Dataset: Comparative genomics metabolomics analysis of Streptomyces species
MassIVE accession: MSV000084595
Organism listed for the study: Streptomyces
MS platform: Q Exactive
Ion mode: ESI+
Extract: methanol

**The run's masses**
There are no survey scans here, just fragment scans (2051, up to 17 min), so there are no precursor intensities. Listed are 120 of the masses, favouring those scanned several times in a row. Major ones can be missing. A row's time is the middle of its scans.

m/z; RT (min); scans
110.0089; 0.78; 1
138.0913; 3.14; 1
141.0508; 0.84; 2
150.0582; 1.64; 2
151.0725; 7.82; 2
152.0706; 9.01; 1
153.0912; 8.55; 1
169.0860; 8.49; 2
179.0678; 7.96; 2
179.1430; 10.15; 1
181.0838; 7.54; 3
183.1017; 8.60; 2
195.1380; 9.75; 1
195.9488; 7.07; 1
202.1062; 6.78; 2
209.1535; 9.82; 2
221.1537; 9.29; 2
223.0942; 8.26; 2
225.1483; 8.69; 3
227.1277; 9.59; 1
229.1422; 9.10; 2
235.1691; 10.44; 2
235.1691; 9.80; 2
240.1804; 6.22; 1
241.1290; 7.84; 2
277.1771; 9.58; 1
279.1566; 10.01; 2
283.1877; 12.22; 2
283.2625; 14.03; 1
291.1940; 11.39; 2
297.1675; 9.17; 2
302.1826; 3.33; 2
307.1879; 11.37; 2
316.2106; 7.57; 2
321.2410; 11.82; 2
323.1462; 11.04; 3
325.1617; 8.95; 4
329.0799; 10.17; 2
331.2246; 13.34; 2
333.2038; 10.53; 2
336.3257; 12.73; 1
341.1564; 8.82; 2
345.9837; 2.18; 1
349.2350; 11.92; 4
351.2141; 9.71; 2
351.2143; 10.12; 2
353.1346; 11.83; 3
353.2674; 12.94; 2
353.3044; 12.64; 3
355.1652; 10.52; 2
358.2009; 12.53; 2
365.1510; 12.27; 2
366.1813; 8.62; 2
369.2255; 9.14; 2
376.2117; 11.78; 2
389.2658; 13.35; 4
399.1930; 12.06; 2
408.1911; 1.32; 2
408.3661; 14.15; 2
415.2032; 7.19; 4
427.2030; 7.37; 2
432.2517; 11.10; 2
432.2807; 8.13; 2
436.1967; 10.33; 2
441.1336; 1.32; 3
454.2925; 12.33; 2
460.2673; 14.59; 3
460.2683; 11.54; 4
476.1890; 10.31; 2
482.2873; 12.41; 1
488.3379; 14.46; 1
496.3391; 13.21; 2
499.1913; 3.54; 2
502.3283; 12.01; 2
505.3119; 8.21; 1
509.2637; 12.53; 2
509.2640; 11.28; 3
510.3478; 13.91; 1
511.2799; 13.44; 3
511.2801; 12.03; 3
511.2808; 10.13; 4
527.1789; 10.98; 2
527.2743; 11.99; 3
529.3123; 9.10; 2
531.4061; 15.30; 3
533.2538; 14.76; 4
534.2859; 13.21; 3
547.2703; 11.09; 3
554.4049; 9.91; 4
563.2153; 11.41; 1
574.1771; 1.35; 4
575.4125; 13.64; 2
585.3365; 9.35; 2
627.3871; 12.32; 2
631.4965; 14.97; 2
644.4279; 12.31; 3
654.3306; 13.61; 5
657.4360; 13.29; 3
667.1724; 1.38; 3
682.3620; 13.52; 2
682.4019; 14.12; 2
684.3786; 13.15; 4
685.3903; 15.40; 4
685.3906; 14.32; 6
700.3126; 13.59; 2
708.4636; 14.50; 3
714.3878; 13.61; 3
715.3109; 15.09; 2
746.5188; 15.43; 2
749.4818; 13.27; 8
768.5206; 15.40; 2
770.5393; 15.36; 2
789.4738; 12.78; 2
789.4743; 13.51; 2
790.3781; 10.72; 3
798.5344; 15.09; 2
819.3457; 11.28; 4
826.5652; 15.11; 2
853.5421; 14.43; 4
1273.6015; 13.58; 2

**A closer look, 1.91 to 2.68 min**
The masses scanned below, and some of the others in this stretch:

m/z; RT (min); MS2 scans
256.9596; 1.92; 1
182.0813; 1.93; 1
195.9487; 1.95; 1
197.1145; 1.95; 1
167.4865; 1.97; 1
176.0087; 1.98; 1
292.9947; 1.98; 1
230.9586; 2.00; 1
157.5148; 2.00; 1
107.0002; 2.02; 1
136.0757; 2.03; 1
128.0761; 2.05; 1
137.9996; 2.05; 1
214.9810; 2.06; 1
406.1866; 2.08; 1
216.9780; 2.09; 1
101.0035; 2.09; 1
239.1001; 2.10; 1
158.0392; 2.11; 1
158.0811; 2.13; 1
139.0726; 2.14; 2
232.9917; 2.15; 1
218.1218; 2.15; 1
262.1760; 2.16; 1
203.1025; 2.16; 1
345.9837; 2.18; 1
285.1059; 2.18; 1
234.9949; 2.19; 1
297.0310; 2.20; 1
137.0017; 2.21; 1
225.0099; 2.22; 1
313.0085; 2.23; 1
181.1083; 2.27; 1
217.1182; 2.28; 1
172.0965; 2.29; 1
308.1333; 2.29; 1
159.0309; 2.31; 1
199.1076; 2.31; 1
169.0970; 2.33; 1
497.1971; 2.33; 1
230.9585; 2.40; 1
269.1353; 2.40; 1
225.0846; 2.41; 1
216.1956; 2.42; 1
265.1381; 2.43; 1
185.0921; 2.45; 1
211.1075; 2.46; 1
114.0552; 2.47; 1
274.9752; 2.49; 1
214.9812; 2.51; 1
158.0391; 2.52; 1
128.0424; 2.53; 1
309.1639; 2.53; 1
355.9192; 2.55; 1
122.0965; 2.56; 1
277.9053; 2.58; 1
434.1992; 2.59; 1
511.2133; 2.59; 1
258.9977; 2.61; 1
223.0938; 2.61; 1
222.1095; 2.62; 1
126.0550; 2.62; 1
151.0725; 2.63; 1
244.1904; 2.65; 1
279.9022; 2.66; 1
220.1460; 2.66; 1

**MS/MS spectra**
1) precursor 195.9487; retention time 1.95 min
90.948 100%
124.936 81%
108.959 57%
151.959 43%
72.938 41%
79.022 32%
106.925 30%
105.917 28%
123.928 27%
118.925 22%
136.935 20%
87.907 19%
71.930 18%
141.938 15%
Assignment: Reads as inorganic or metal-containing ion. Confidence 0.80.

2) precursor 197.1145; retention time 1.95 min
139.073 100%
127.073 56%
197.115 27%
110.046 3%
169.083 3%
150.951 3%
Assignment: C7H13N6O+; most likely C7H12N6O as [M+H]+. No structure assigned. Confidence 0.95.
Candidates for C7H12N6O [M+H]+, with the chance of each: CC(=O)CCNc1nc(N)nc(N)n1 (in silico), p=19%; 2-N-(prop-2-enoxymethyl)-1,3,5-triazine-2,4,6-triamine, C=CCOCNc1nc(N)nc(N)n1, p=14%; something else, p=67%

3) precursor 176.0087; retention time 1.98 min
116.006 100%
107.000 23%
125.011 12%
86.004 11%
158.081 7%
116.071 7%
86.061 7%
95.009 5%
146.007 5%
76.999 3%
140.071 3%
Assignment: No confident match or formula.

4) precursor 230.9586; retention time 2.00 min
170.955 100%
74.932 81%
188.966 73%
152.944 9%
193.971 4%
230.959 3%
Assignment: Reads as inorganic or metal-containing ion. Confidence 0.80.

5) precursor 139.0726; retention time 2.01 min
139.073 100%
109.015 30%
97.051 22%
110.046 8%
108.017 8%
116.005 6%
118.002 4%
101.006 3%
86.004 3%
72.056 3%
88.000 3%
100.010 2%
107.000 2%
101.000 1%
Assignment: Ion formula probably C4H7N6+. Possibly formed in the source.

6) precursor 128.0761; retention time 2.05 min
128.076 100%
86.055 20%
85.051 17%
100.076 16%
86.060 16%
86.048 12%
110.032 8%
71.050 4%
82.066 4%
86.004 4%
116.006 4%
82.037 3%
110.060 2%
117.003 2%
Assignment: No confident match or formula.

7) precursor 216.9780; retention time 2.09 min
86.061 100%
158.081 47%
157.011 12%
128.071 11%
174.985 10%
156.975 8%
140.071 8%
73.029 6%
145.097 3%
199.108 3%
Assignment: Unassigned.

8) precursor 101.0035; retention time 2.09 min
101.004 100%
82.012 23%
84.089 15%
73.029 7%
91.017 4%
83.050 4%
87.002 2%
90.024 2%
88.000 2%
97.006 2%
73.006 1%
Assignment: No annotation.

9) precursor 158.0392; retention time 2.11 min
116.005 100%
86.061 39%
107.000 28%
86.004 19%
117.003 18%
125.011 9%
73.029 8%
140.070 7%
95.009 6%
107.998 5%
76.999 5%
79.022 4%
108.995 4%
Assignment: Unknown.

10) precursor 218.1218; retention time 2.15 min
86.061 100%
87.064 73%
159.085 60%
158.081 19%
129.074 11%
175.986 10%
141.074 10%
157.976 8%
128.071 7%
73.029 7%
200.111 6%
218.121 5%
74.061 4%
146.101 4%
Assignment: The ion is C9H17N2O4+. The selected precursor is its M+1 isotope peak.

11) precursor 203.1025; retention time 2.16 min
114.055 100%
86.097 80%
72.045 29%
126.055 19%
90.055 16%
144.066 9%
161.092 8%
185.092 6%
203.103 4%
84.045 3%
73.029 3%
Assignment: C8H15N2O4+; most likely C8H14N2O4 as [M+H]+. No structure assigned. Confidence 0.97. Class: Carboxylic acids and derivatives.
Candidates for C8H14N2O4 [M+H]+, with the chance of each: 3-(3-acetamidopropanoylamino)propanoic acid, CC(=O)NCCC(=O)NCCC(=O)O, p=8%; 2-[[(2S)-2-acetamidopropanoyl]amino]propanoic acid, CC(=O)NC(C)C(=O)NC(C)C(=O)O, p=5%; 2-(3-acetamidopropanoylamino)propanoic acid, CC(=O)NCCC(=O)NC(C)C(=O)O (in silico), p=4%; something else, p=83%
Peak assignments: 72.045 C3H6NO+; 86.097 C5H12N+; 90.055 C3H8NO2+; 114.055 C5H8NO2+ (loss of C3H7NO2); 126.055 C6H8NO2+ (loss of C2H7NO2); 144.066 C6H10NO3+ (loss of C2H5NO); 161.092 C6H13N2O3+ (loss of C2H2O); 185.092 C8H13N2O3+ (loss of H2O); 203.103 precursor

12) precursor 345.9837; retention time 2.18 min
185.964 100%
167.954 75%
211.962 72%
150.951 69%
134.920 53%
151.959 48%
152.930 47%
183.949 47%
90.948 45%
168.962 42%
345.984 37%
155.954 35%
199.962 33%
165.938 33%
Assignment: Reads as inorganic or metal-containing ion. Confidence 0.65.

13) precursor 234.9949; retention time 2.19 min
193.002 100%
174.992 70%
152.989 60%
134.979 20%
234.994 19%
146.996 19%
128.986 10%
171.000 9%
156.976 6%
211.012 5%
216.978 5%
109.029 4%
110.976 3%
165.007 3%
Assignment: Likely calcium adduct ion: CaC6H11O5S+. Confidence 0.86.

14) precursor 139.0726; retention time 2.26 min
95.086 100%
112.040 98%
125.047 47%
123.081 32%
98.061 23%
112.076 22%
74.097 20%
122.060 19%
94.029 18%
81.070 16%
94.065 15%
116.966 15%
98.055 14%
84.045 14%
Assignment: Ion formula probably C4H7N6+. This spectrum alone may not be enough to confirm it. Some main peaks are unassigned, so the spectrum may be mixed.

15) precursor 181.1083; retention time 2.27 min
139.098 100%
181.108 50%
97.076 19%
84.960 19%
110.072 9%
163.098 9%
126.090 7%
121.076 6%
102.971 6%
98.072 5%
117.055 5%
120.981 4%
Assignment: The ion is C8H13N4O+. Confidence 1.00.
Peak assignments: 97.076 C5H9N2+ (loss of C3H4N2O); 98.072 C4H8N3+ (loss of C4H5NO); 110.072 C5H8N3+ (loss of C3H5NO); 121.076 C7H9N2+ (loss of CH4N2O); 139.098 C6H11N4+ (loss of C2H2O); 163.098 C8H11N4+ (loss of H2O); 181.108 precursor

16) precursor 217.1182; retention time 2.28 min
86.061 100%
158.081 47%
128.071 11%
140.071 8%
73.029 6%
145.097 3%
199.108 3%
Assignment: C9H17N2O4+; most likely C9H16N2O4 as [M+H]+. No structure assigned. Confidence 0.89. Class: Carboxylic acids and derivatives.
Peak assignments: 73.029 C3H5O2+; 86.061 C4H8NO+; 128.071 C6H10NO2+ (loss of C3H7NO2); 140.071 C7H10NO2+ (loss of C2H7NO2); 158.081 C7H12NO3+ (loss of C2H5NO)

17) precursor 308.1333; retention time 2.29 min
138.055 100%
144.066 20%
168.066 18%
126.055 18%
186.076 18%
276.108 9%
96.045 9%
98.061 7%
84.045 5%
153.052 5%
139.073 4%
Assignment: C12H22NO8+; most likely C12H21NO8 as [M+H]+. No structure assigned. Confidence 0.99. Class: Organooxygen compounds.
Candidates for C12H21NO8 [M+H]+, with the chance of each: COC1OC(CO)C(O)C(OC(C)C(=O)O)C1NC(C)=O, p=47%; something else, p=53%
Peak assignments: 84.045 C4H6NO+; 96.045 C5H6NO+; 98.061 C5H8NO+; 126.055 C6H8NO2+; 138.055 C7H8NO2+; 144.066 C6H10NO3+; 168.066 C8H10NO3+; 186.076 C8H12NO4+; 276.108 C11H18NO7+ (loss of CH4O)

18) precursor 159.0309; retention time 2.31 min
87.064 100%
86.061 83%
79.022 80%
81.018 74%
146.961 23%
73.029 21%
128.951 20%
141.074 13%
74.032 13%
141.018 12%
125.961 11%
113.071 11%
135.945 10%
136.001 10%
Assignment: By mass alone: 73.029 C3H5O2+.

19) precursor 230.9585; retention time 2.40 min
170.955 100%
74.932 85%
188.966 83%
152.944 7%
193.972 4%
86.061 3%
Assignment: Reads as inorganic or metal-containing ion. Confidence 0.80.

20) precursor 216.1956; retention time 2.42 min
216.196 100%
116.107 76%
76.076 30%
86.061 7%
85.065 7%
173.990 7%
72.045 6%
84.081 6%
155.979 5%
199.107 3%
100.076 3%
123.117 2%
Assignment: C12H26NO2+; most likely C12H25NO2 as [M+H]+. No structure assigned. Confidence 0.98.
Peak assignments: 72.045 C3H6NO+; 76.076 C3H10NO+; 84.081 C5H10N+; 85.065 C5H9O+; 86.061 C4H8NO+; 116.107 C6H14NO+; 216.196 precursor

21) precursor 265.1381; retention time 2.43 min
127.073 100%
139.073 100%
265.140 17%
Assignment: [M+H]+ of C7H12N12; a weak lead is Nc1nc(N)nc(NCNc2nc(N)nc(N)n2)n1 or something close to it. Confidence 0.51.
Candidates for C7H12N12 [M+H]+, with the chance of each: Nc1nc(N)nc(NCNc2nc(N)nc(N)n2)n1, p=42%; something else, p=58%

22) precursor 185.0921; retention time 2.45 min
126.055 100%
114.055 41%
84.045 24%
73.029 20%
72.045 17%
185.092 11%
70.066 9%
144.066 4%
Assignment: The ion is C8H13N2O3+. Confidence 0.99.
Peak assignments: 70.066 C4H8N+; 72.045 C3H6NO+; 73.029 C3H5O2+; 84.045 C4H6NO+; 114.055 C5H8NO2+ (loss of C3H5NO); 126.055 C6H8NO2+ (loss of C2H5NO); 185.092 precursor

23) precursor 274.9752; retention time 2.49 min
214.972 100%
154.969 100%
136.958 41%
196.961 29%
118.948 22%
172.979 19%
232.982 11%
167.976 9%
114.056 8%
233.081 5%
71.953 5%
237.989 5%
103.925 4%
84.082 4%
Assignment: Reads as inorganic or metal-containing ion. Confidence 0.80.

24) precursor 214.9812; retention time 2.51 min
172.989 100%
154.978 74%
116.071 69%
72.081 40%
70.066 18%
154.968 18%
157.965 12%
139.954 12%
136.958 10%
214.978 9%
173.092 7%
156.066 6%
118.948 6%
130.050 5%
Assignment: Unknown.

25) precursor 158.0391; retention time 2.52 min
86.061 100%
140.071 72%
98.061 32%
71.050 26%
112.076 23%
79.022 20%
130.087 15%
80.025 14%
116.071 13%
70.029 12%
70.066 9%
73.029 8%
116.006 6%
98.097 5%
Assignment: By mass alone: 98.061 C5H8NO+, 71.050 C4H7O+, 70.066 C4H8N+, 70.029 C3H4NO+.

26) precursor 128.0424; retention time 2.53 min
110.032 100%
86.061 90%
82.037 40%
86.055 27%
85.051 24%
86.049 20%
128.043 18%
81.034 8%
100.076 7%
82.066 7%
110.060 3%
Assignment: Precursor loses H2O to 110.032, CH2O2 to 82.037. By mass alone: 82.066 C5H8N+.

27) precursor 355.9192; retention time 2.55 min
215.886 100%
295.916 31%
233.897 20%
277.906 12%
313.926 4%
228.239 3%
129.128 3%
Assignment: Reads as inorganic or metal-containing ion. Confidence 0.80.

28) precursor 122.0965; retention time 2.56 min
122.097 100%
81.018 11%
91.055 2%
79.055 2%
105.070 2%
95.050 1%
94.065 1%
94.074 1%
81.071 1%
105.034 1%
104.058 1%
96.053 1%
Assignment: Ion formula probably C8H12N+.

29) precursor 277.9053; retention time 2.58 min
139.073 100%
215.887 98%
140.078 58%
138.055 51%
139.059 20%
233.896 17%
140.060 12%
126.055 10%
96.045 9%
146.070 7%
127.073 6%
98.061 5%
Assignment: No confident match or formula.

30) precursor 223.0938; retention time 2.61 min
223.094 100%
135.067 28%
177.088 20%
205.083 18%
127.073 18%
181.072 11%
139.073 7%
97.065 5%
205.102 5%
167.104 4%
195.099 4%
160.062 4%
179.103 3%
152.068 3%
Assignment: C8H11N6O2+; most likely C8H10N6O2 as [M+H]+. No structure assigned. Confidence 0.94.
Candidates for C8H10N6O2 [M+H]+, with the chance of each: C#CCC(Nc1nc(N)nc(N)n1)C(=O)O (in silico), p=17%; something else, p=83%
Peak assignments: 135.067 C6H7N4+ (loss of C2H4N2O2); 160.062 C7H6N5+ (loss of CH5NO2); 167.104 C6H11N6+ (loss of C2O2); 177.088 C7H9N6+ (loss of CH2O2); 181.072 C7H9N4O2+ (loss of CH2N2); 195.099 C7H11N6O+ (loss of CO); 205.083 C8H9N6O+ (loss of H2O); 223.094 precursor

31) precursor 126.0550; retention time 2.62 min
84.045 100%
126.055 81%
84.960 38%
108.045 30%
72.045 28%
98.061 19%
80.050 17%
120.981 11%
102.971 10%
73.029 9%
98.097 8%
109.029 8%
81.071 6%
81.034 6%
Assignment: C6H8NO2+; most likely C6H7NO2 as [M+H]+. No structure assigned. Confidence 0.91.
Candidates for C6H7NO2 [M+H]+, with the chance of each: 1-(3-hydroxy-1H-pyrrol-2-yl)ethanone, CC(=O)c1[nH]ccc1O, p=4%; CC(=O)c1cc[nH]c1O (in silico), p=4%; 1-(5-hydroxy-1H-pyrrol-2-yl)ethanone, CC(=O)c1ccc(O)[nH]1, p=4%; something else, p=88%
Peak assignments: 72.045 C3H6NO+ (loss of C3H2O); 73.029 C3H5O2+ (loss of C3H3N); 80.050 C5H6N+ (loss of CH2O2); 81.034 C5H5O+ (loss of CH3NO); 84.045 C4H6NO+ (loss of C2H2O); 98.061 C5H8NO+ (loss of CO); 108.045 C6H6NO+ (loss of H2O); 109.029 C6H5O2+ (loss of NH3); 126.055 precursor

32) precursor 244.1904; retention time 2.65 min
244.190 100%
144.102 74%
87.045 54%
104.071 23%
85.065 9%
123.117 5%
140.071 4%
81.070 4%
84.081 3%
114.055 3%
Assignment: C13H26NO3+; most likely C13H25NO3 as [M+H]+. No structure assigned. Confidence 0.98. Class: Piperidines.
Candidates for C13H25NO3 [M+H]+, with the chance of each: CC(=O)OCCN1C(C)(C)CC(O)CC1(C)C (in silico), p=13%; CC1(C)CC(O)CC(C)(C)N1CCCC(=O)O, p=6%; something else, p=81%
Peak assignments: 81.070 C6H9+; 85.065 C5H9O+; 87.045 C4H7O2+; 104.071 C4H10NO2+; 123.117 C9H15+; 144.102 C7H14NO2+; 244.190 precursor

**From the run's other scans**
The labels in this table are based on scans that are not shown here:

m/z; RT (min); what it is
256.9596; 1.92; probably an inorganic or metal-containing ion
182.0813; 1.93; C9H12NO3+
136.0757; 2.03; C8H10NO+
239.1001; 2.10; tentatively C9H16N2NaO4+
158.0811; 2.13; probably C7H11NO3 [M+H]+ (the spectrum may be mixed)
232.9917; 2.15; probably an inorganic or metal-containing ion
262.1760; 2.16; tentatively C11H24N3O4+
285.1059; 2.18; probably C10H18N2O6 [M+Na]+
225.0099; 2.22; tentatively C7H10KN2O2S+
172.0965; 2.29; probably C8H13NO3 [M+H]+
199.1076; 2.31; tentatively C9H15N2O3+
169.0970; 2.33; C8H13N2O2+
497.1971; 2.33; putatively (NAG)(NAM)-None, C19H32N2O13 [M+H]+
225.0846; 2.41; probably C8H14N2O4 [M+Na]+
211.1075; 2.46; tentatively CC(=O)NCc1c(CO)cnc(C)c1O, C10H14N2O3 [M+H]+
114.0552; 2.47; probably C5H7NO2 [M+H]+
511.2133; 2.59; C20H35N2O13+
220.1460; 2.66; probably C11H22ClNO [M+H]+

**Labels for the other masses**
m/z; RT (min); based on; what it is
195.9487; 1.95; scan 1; probably an inorganic or metal-containing ion
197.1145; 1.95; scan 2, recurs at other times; probably C7H12N6O [M+H]+ (perhaps background, or a peak's tail)
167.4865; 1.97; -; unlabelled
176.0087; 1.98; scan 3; unlabelled
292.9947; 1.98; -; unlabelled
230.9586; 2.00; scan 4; probably an inorganic or metal-containing ion
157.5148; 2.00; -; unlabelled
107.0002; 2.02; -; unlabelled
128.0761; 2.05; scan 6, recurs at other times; unlabelled (perhaps background, or a peak's tail)
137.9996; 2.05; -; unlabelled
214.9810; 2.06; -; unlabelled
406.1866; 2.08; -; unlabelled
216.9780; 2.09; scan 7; unlabelled
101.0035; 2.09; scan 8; unlabelled
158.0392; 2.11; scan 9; unlabelled
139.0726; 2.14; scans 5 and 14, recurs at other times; tentatively C4H7N6+ (perhaps background, or a peak's tail)
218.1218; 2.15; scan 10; perhaps an isotope peak of C9H17N2O4+
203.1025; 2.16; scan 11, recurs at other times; probably C8H14N2O4 [M+H]+ (perhaps background, or a peak's tail)
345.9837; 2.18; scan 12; probably an inorganic or metal-containing ion
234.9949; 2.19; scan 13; probably a calcium adduct ion
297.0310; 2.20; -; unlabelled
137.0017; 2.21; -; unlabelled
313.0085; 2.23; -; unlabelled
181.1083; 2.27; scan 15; C8H13N4O+
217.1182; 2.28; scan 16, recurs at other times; probably C9H16N2O4 [M+H]+ (perhaps background, or a peak's tail)
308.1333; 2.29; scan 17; probably C12H21NO8 [M+H]+
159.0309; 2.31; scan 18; unlabelled
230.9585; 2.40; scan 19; probably an inorganic or metal-containing ion
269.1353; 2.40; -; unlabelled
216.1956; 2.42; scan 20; probably C12H25NO2 [M+H]+
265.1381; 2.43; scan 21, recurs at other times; tentatively Nc1nc(N)nc(NCNc2nc(N)nc(N)n2)n1 or an isomer, C7H12N12 [M+H]+, usually a lab contaminant (perhaps background, or a peak's tail)
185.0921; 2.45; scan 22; C8H13N2O3+
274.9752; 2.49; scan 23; probably an inorganic or metal-containing ion
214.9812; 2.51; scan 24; unlabelled
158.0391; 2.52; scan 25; unlabelled
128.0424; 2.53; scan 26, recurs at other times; unlabelled (perhaps background, or a peak's tail)
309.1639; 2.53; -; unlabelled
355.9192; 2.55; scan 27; probably an inorganic or metal-containing ion
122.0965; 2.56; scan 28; tentatively C8H12N+
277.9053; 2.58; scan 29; unlabelled
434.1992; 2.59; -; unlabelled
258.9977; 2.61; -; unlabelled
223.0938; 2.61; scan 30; probably C8H10N6O2 [M+H]+
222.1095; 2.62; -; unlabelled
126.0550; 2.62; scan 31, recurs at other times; probably C6H7NO2 [M+H]+ (perhaps background, or a peak's tail)
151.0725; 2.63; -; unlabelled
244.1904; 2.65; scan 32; probably C13H25NO3 [M+H]+
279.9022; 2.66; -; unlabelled